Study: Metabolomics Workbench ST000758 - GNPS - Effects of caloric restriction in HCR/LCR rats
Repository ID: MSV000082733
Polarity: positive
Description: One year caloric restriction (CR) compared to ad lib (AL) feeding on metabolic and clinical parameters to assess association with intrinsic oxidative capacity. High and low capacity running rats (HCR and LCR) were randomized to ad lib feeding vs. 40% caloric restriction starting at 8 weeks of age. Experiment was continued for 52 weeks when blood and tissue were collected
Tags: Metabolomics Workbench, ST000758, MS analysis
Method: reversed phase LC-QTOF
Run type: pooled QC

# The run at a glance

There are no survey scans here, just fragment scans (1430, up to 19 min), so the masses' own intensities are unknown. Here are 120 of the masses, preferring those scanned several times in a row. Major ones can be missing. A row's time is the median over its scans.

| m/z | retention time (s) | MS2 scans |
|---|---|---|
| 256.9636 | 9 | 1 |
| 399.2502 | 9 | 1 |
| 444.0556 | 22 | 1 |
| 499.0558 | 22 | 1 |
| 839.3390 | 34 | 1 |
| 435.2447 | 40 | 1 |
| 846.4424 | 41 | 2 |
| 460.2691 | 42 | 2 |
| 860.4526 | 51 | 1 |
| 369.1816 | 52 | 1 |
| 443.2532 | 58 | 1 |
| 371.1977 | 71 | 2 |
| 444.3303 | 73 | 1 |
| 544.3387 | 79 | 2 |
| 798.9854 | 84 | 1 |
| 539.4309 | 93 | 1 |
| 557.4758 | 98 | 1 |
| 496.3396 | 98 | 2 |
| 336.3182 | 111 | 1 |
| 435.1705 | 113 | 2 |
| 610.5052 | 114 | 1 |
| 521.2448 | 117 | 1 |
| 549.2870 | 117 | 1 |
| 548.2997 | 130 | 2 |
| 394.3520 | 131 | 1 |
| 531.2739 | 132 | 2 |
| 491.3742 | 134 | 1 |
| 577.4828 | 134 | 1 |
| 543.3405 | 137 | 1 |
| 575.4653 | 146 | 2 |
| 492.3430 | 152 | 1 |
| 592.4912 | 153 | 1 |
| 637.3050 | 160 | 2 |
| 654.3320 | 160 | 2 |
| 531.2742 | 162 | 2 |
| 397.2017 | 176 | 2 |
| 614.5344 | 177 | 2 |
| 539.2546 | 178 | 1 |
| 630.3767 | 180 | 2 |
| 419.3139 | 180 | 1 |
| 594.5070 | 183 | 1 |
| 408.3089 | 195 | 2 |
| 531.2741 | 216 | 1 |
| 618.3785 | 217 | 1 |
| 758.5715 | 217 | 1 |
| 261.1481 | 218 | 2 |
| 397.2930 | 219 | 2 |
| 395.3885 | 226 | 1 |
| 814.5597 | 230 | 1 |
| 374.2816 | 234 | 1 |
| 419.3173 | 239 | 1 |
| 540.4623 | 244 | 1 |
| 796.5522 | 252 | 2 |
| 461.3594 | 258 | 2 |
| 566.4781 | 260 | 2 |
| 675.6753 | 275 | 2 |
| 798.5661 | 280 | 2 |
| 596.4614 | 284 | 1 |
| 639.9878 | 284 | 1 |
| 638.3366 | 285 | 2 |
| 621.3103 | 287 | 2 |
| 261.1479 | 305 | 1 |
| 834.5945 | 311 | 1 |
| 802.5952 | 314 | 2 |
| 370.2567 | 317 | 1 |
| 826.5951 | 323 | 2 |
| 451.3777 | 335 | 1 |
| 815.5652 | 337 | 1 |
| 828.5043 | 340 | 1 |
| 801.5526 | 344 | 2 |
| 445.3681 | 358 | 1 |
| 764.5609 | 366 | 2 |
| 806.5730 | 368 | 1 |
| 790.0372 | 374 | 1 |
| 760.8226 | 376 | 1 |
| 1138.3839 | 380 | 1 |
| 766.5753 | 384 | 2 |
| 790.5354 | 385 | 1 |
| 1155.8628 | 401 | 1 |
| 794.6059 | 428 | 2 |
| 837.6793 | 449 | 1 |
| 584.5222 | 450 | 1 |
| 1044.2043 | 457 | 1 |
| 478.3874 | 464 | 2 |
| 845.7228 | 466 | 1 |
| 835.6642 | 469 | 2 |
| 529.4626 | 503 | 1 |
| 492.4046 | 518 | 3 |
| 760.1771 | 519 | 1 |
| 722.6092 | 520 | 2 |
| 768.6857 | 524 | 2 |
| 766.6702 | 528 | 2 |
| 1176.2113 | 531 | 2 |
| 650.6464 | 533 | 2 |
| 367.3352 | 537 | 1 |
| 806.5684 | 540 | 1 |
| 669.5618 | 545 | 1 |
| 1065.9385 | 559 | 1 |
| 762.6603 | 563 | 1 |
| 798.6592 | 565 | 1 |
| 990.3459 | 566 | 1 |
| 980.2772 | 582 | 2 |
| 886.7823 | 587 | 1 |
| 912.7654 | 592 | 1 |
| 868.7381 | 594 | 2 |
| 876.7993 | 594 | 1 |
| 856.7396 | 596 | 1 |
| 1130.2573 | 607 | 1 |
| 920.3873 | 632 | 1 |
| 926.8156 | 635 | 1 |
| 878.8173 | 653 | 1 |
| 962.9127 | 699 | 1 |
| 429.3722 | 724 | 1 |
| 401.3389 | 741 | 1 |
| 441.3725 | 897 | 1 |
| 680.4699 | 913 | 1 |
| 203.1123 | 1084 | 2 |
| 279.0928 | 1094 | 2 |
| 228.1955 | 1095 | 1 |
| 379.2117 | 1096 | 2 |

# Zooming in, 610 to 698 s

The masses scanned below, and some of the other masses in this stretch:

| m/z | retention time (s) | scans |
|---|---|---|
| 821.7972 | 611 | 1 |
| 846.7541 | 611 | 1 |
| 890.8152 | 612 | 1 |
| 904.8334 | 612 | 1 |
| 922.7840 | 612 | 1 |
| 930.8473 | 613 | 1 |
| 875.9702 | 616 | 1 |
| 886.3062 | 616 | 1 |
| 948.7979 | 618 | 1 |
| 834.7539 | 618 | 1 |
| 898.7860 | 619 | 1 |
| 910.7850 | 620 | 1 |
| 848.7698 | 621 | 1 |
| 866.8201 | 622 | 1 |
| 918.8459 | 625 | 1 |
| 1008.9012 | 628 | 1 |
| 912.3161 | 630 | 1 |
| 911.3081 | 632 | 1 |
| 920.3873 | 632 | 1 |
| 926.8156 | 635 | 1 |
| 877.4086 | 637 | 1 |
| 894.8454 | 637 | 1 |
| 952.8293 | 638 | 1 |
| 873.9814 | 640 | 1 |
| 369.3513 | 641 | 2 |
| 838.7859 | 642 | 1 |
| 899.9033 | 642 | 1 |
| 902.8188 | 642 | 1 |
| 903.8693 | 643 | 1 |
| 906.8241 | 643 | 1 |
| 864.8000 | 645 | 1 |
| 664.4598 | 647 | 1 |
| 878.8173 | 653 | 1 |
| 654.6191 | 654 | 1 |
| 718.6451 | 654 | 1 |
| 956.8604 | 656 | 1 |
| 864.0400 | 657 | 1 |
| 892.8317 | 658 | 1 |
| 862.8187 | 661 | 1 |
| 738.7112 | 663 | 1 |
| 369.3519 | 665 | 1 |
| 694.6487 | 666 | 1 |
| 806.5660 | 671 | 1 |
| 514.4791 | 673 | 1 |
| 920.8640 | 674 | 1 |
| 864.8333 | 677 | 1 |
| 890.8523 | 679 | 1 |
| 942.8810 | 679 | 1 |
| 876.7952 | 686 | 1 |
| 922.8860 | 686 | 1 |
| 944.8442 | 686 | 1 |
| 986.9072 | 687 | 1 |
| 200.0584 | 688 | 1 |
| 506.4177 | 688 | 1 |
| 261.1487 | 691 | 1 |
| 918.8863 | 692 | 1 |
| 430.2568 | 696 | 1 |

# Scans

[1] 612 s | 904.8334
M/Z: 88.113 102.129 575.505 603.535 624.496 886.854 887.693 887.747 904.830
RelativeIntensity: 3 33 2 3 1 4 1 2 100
Ion formula C57H110NO6+; adduct and structure open.
Peaks: 904.830 C57H110NO6+ (precursor); 603.535 C39H71O4+; 575.505 C37H67O4+

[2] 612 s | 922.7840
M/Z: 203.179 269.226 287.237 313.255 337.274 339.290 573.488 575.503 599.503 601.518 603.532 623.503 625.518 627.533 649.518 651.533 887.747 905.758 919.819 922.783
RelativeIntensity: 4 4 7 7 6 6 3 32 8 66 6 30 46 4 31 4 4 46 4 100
Lipid: TG 56:7 (C59H100O6, [M+NH4]+). Sum composition; the individual chains are not resolved.
Peaks: 922.783 C59H104NO6+ (precursor); 905.758 C59H101O6+ (loss of NH3); 887.747 C59H99O5+ (loss of H2O + NH3); 651.533 C43H71O4+; 649.518 C43H69O4+; 627.533 C41H71O4+; 625.518 C41H69O4+; 623.503 C41H67O4+; 603.532 C39H71O4+; 601.518 C39H69O4+; 599.503 C39H67O4+; 575.503 C37H67O4+; 573.488 C37H65O4+; 339.290 C21H39O3+; 337.274 C21H37O3+; 287.237 C20H31O+; 269.226 C20H29+; 203.179 C15H23+

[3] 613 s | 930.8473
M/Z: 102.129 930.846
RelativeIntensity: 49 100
Best ion formula, uncertain: C59H112NO6+.

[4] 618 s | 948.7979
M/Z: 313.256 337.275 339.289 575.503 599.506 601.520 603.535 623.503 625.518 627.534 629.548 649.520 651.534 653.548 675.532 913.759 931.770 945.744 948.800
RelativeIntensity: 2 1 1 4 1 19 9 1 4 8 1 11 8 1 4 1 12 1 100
[M+NH4]+ of TG 58:8, C61H102O6 (rule-based lipid annotation). Sum composition; the individual chains are not resolved.
Peaks: 948.800 C61H106NO6+ (precursor); 931.770 C61H103O6+ (loss of NH3); 675.532 C45H71O4+; 653.548 C43H73O4+; 651.534 C43H71O4+; 649.520 C43H69O4+; 629.548 C41H73O4+; 627.534 C41H71O4+; 625.518 C41H69O4+; 623.503 C41H67O4+; 603.535 C39H71O4+; 601.520 C39H69O4+; 599.506 C39H67O4+; 575.503 C37H67O4+; 339.289 C21H39O3+; 337.275 C21H37O3+

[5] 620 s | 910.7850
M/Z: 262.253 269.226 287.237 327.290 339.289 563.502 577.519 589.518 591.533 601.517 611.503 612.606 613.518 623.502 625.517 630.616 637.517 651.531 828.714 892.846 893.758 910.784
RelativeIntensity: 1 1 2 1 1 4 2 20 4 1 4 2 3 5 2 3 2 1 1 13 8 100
Lipid: TG 55:6 (C58H100O6, [M+NH4]+). Sum composition; the individual chains are not resolved.
Peaks: 910.784 C58H104NO6+ (precursor); 893.758 C58H101O6+ (loss of NH3); 828.714 C52H94NO6+ (loss of C6H10); 651.531 C43H71O4+; 637.517 C42H69O4+; 630.616 C42H80NO2+; 625.517 C41H69O4+; 623.502 C41H67O4+; 613.518 C40H69O4+; 612.606 C42H78NO+; 611.503 C40H67O4+; 601.517 C39H69O4+; 591.533 C38H71O4+; 589.518 C38H69O4+; 577.519 C37H69O4+; 563.502 C36H67O4+; 339.289 C21H39O3+; 327.290 C20H39O3+; 287.237 C20H31O+; 269.226 C20H29+; 262.253 C18H32N+

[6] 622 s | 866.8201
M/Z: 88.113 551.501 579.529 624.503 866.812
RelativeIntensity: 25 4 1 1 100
Best ion formula, uncertain: C54H108NO6+.

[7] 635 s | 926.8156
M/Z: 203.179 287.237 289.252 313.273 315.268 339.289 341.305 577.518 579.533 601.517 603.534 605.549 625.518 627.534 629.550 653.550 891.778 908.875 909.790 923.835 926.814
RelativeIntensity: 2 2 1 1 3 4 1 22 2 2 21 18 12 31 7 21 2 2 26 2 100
triacylglycerol; TG 56:5; C59H104O6; [M+NH4]+. Only the total of carbons and double bonds is known.
Peaks: 926.814 C59H108NO6+ (precursor); 909.790 C59H105O6+ (loss of NH3); 891.778 C59H103O5+ (loss of H2O + NH3); 653.550 C43H73O4+; 629.550 C41H73O4+; 627.534 C41H71O4+; 625.518 C41H69O4+; 605.549 C39H73O4+; 603.534 C39H71O4+; 601.517 C39H69O4+; 579.533 C37H71O4+; 577.518 C37H69O4+; 341.305 C21H41O3+; 339.289 C21H39O3+; 315.268 C22H35O+; 313.273 C19H37O3+; 289.252 C20H33O+; 287.237 C20H31O+; 203.179 C15H23+

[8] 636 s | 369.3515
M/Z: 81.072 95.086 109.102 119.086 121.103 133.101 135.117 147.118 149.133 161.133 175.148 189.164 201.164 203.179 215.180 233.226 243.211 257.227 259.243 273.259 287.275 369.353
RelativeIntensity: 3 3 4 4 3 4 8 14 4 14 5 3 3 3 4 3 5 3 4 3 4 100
Ion formula C27H45+; adduct and structure open. Likely class: Steroids and steroid derivatives.
Peaks: 369.353 C27H45+ (precursor); 287.275 C21H35+ (loss of C6H10); 273.259 C20H33+ (loss of C7H12); 259.243 C19H31+ (loss of C8H14); 257.227 C19H29+ (loss of C8H16); 243.211 C18H27+ (loss of C9H18); 233.226 C17H29+ (loss of C10H16); 215.180 C16H23+ (loss of C11H22); 203.179 C15H23+ (loss of C12H22); 201.164 C15H21+ (loss of C12H24); 189.164 C14H21+ (loss of C13H24); 175.148 C13H19+ (loss of C14H26); 161.133 C12H17+; 149.133 C11H17+; 147.118 C11H15+; 135.117 C10H15+; 133.101 C10H13+; 119.086 C9H11+; 109.102 C8H13+; 95.086 C7H11+

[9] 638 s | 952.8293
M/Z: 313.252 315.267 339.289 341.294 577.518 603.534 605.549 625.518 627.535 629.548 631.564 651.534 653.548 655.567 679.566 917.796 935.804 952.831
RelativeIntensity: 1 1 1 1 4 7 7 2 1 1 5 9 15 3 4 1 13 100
[M+NH4]+ of TG 58:6, C61H106O6 (rule-based lipid annotation). Only the total of carbons and double bonds is known.
Peaks: 952.831 C61H110NO6+ (precursor); 935.804 C61H107O6+ (loss of NH3); 917.796 C61H105O5+ (loss of H2O + NH3); 679.566 C45H75O4+; 655.567 C43H75O4+; 653.548 C43H73O4+; 651.534 C43H71O4+; 631.564 C41H75O4+; 629.548 C41H73O4+; 627.535 C41H71O4+; 625.518 C41H69O4+; 605.549 C39H73O4+; 603.534 C39H71O4+; 577.518 C37H69O4+; 339.289 C21H39O3+; 315.267 C22H35O+; 313.252 C22H33O+

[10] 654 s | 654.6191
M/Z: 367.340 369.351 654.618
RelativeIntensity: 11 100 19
CE 17:1, C44H76O2, [M+NH4]+; cholesteryl ester by its class-specific fragments.
Peaks: 654.618 C44H80NO2+ (precursor); 369.351 C27H45+

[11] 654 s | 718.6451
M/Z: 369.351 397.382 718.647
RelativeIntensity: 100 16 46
Level 3: CE 22:4 | C49H80O2 | [M+NH4]+.
Peaks: 718.647 C49H84NO2+ (precursor); 397.382 C29H49+; 369.351 C27H45+

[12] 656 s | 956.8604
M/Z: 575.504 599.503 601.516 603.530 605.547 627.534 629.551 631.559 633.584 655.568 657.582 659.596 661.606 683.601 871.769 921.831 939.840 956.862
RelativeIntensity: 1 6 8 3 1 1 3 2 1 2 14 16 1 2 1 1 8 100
[M+NH4]+ of TG 58:4, C61H110O6 (rule-based lipid annotation). Sum composition; the individual chains are not resolved.
Peaks: 956.862 C61H114NO6+ (precursor); 939.840 C61H111O6+ (loss of NH3); 921.831 C61H109O5+ (loss of H2O + NH3); 683.601 C45H79O4+; 659.596 C43H79O4+; 657.582 C43H77O4+; 655.568 C43H75O4+; 633.584 C41H77O4+; 629.551 C41H73O4+; 627.534 C41H71O4+; 605.547 C39H73O4+; 601.516 C39H69O4+; 599.503 C39H67O4+; 575.504 C37H67O4+

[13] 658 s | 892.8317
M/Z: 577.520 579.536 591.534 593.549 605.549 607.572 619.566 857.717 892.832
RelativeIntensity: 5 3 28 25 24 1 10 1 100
triacylglycerol; TG 53:1; C56H106O6; [M+NH4]+. Sum composition; the individual chains are not resolved.
Peaks: 892.832 C56H110NO6+ (precursor); 619.566 C40H75O4+; 605.549 C39H73O4+; 593.549 C38H73O4+; 591.534 C38H71O4+; 579.536 C37H71O4+; 577.520 C37H69O4+

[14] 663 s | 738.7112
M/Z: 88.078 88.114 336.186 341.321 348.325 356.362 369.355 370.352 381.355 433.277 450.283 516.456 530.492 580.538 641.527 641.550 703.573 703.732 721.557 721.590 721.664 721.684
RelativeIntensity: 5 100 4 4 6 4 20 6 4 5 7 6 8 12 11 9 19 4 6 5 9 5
Best ion formula, uncertain: C50H92NO2+.

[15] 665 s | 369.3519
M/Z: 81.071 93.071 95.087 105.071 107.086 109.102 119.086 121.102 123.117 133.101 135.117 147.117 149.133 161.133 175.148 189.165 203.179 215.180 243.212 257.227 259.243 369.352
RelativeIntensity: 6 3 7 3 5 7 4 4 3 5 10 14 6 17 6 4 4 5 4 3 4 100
Ion formula C27H45+; adduct and structure open. Likely class: Steroids and steroid derivatives.
Peaks: 369.352 C27H45+ (precursor); 259.243 C19H31+ (loss of C8H14); 257.227 C19H29+ (loss of C8H16); 243.212 C18H27+ (loss of C9H18); 215.180 C16H23+ (loss of C11H22); 203.179 C15H23+ (loss of C12H22); 189.165 C14H21+ (loss of C13H24); 175.148 C13H19+ (loss of C14H26); 161.133 C12H17+; 149.133 C11H17+; 147.117 C11H15+; 135.117 C10H15+; 133.101 C10H13+; 123.117 C9H15+; 121.102 C9H13+; 119.086 C9H11+; 109.102 C8H13+; 107.086 C8H11+; 105.071 C8H9+

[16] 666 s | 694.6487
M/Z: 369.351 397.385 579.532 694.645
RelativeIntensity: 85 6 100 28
[M+NH4]+ of CE 20:2, C47H80O2 (rule-based lipid annotation).
Peaks: 694.645 C47H84NO2+ (precursor); 397.385 C29H49+; 369.351 C27H45+

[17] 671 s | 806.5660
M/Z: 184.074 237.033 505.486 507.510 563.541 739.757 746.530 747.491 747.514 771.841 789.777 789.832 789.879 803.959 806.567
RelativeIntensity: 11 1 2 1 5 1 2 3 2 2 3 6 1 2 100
C46H81NO8P+; most likely C46H80NO8P as [M+H]+. No structure assigned.
Peaks: 806.567 C46H81NO8P+ (precursor); 746.530 C44H75O7P+•; 563.541 C37H71O3+; 184.074 C5H15NO4P+

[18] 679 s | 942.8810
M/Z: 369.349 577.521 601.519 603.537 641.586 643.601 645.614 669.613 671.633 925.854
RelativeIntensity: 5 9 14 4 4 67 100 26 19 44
Best ion formula, uncertain: C61H116NO5+.
Peaks: 925.854 C61H113O5+ (loss of NH3); 671.633 C45H83O3+; 643.601 C43H79O3+; 641.586 C43H77O3+; 603.537 C39H71O4+; 601.519 C39H69O4+; 577.521 C37H69O4+

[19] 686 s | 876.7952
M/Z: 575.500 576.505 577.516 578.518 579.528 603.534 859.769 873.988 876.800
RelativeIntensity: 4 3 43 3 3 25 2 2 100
C55H106NO6+; most likely C55H102O6 as [M+NH4]+. No structure assigned.
Peaks: 876.800 C55H106NO6+ (precursor); 603.534 C39H71O4+; 577.516 C37H69O4+

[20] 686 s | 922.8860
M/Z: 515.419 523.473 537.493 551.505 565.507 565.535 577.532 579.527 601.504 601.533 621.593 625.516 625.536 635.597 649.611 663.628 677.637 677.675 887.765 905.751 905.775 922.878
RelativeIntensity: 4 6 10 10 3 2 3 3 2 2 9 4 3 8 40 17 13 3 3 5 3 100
Ion formula C58H116NO6+; adduct and structure open. Likely class: Glycerolipids.
Peaks: 922.878 C58H116NO6+ (precursor); 663.628 C43H83O4+; 649.611 C42H81O4+; 635.597 C41H79O4+; 551.505 C35H67O4+; 523.473 C33H63O4+

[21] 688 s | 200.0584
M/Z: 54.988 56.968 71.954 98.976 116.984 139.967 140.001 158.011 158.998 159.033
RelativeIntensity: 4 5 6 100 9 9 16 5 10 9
Likely calcium adduct ion: CaC7H14NO3+.

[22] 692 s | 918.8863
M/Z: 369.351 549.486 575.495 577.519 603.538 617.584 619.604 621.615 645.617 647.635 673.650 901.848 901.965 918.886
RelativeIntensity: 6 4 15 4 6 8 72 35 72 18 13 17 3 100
Ion formula C59H116NO5+; adduct and structure open.
Peaks: 918.886 C59H116NO5+ (precursor); 673.650 C45H85O3+; 647.635 C43H83O3+; 645.617 C43H81O3+; 621.615 C41H81O3+; 619.604 C41H79O3+; 617.584 C41H77O3+; 577.519 C37H69O4+; 549.486 C35H65O4+; 369.351 C27H45+

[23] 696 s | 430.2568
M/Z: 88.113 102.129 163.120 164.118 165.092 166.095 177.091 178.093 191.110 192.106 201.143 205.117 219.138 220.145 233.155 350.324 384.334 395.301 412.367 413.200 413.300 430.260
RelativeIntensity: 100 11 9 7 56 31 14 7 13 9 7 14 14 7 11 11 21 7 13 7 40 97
By mass alone: 102.129 C6H16N+, 88.113 C5H14N+. No confident formula. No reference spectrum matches.

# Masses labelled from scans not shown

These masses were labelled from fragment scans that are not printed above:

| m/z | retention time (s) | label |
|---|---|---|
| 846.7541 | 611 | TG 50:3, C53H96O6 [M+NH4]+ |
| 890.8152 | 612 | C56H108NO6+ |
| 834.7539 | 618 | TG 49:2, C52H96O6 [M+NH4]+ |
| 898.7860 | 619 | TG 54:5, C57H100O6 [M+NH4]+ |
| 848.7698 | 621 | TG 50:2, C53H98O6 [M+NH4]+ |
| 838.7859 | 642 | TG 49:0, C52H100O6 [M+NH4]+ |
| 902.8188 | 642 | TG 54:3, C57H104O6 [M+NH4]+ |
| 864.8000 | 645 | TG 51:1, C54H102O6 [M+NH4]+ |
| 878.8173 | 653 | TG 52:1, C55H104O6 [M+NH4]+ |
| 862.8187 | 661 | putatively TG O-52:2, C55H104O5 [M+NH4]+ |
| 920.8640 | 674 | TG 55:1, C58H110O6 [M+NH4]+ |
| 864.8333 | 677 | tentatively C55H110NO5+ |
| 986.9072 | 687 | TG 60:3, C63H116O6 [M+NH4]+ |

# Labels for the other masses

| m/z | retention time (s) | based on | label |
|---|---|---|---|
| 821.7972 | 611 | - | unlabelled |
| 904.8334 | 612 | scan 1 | C57H110NO6+ |
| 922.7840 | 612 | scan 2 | TG 56:7, C59H100O6 [M+NH4]+ |
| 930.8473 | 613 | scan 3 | tentatively C59H112NO6+ |
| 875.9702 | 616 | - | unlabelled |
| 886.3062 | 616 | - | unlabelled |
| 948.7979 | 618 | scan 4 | TG 58:8, C61H102O6 [M+NH4]+ |
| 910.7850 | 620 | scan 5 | TG 55:6, C58H100O6 [M+NH4]+ |
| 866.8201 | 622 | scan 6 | tentatively C54H108NO6+ |
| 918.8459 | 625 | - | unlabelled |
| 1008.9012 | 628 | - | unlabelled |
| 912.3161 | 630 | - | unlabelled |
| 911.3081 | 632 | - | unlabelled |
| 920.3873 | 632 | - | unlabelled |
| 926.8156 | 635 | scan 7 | TG 56:5, C59H104O6 [M+NH4]+ |
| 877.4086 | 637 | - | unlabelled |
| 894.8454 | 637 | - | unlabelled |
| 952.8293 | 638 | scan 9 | TG 58:6, C61H106O6 [M+NH4]+ |
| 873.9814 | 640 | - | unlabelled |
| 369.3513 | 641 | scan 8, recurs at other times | C27H45+ (perhaps background, or a peak's tail) |
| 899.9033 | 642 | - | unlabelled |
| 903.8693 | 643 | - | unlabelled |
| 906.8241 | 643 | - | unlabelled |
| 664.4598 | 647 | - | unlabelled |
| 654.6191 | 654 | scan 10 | CE 17:1, C44H76O2 [M+NH4]+ |
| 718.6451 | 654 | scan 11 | CE 22:4, C49H80O2 [M+NH4]+ |
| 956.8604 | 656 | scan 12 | TG 58:4, C61H110O6 [M+NH4]+ |
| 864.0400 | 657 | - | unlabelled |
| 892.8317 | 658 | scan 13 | TG 53:1, C56H106O6 [M+NH4]+ |
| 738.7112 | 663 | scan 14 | tentatively C50H92NO2+ |
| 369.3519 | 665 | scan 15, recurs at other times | C27H45+ (perhaps background, or a peak's tail) |
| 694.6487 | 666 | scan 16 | CE 20:2, C47H80O2 [M+NH4]+ |
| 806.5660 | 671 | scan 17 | probably C46H80NO8P [M+H]+ |
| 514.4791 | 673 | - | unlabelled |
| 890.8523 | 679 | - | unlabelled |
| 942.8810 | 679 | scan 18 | tentatively C61H116NO5+ |
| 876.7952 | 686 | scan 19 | probably C55H102O6 [M+NH4]+ |
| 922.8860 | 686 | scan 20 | C58H116NO6+ |
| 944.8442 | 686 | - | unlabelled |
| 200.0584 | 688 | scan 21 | probably a calcium adduct ion |
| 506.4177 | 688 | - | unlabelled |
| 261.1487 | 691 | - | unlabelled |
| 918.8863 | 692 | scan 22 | C59H116NO5+ |
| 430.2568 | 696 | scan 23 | unlabelled |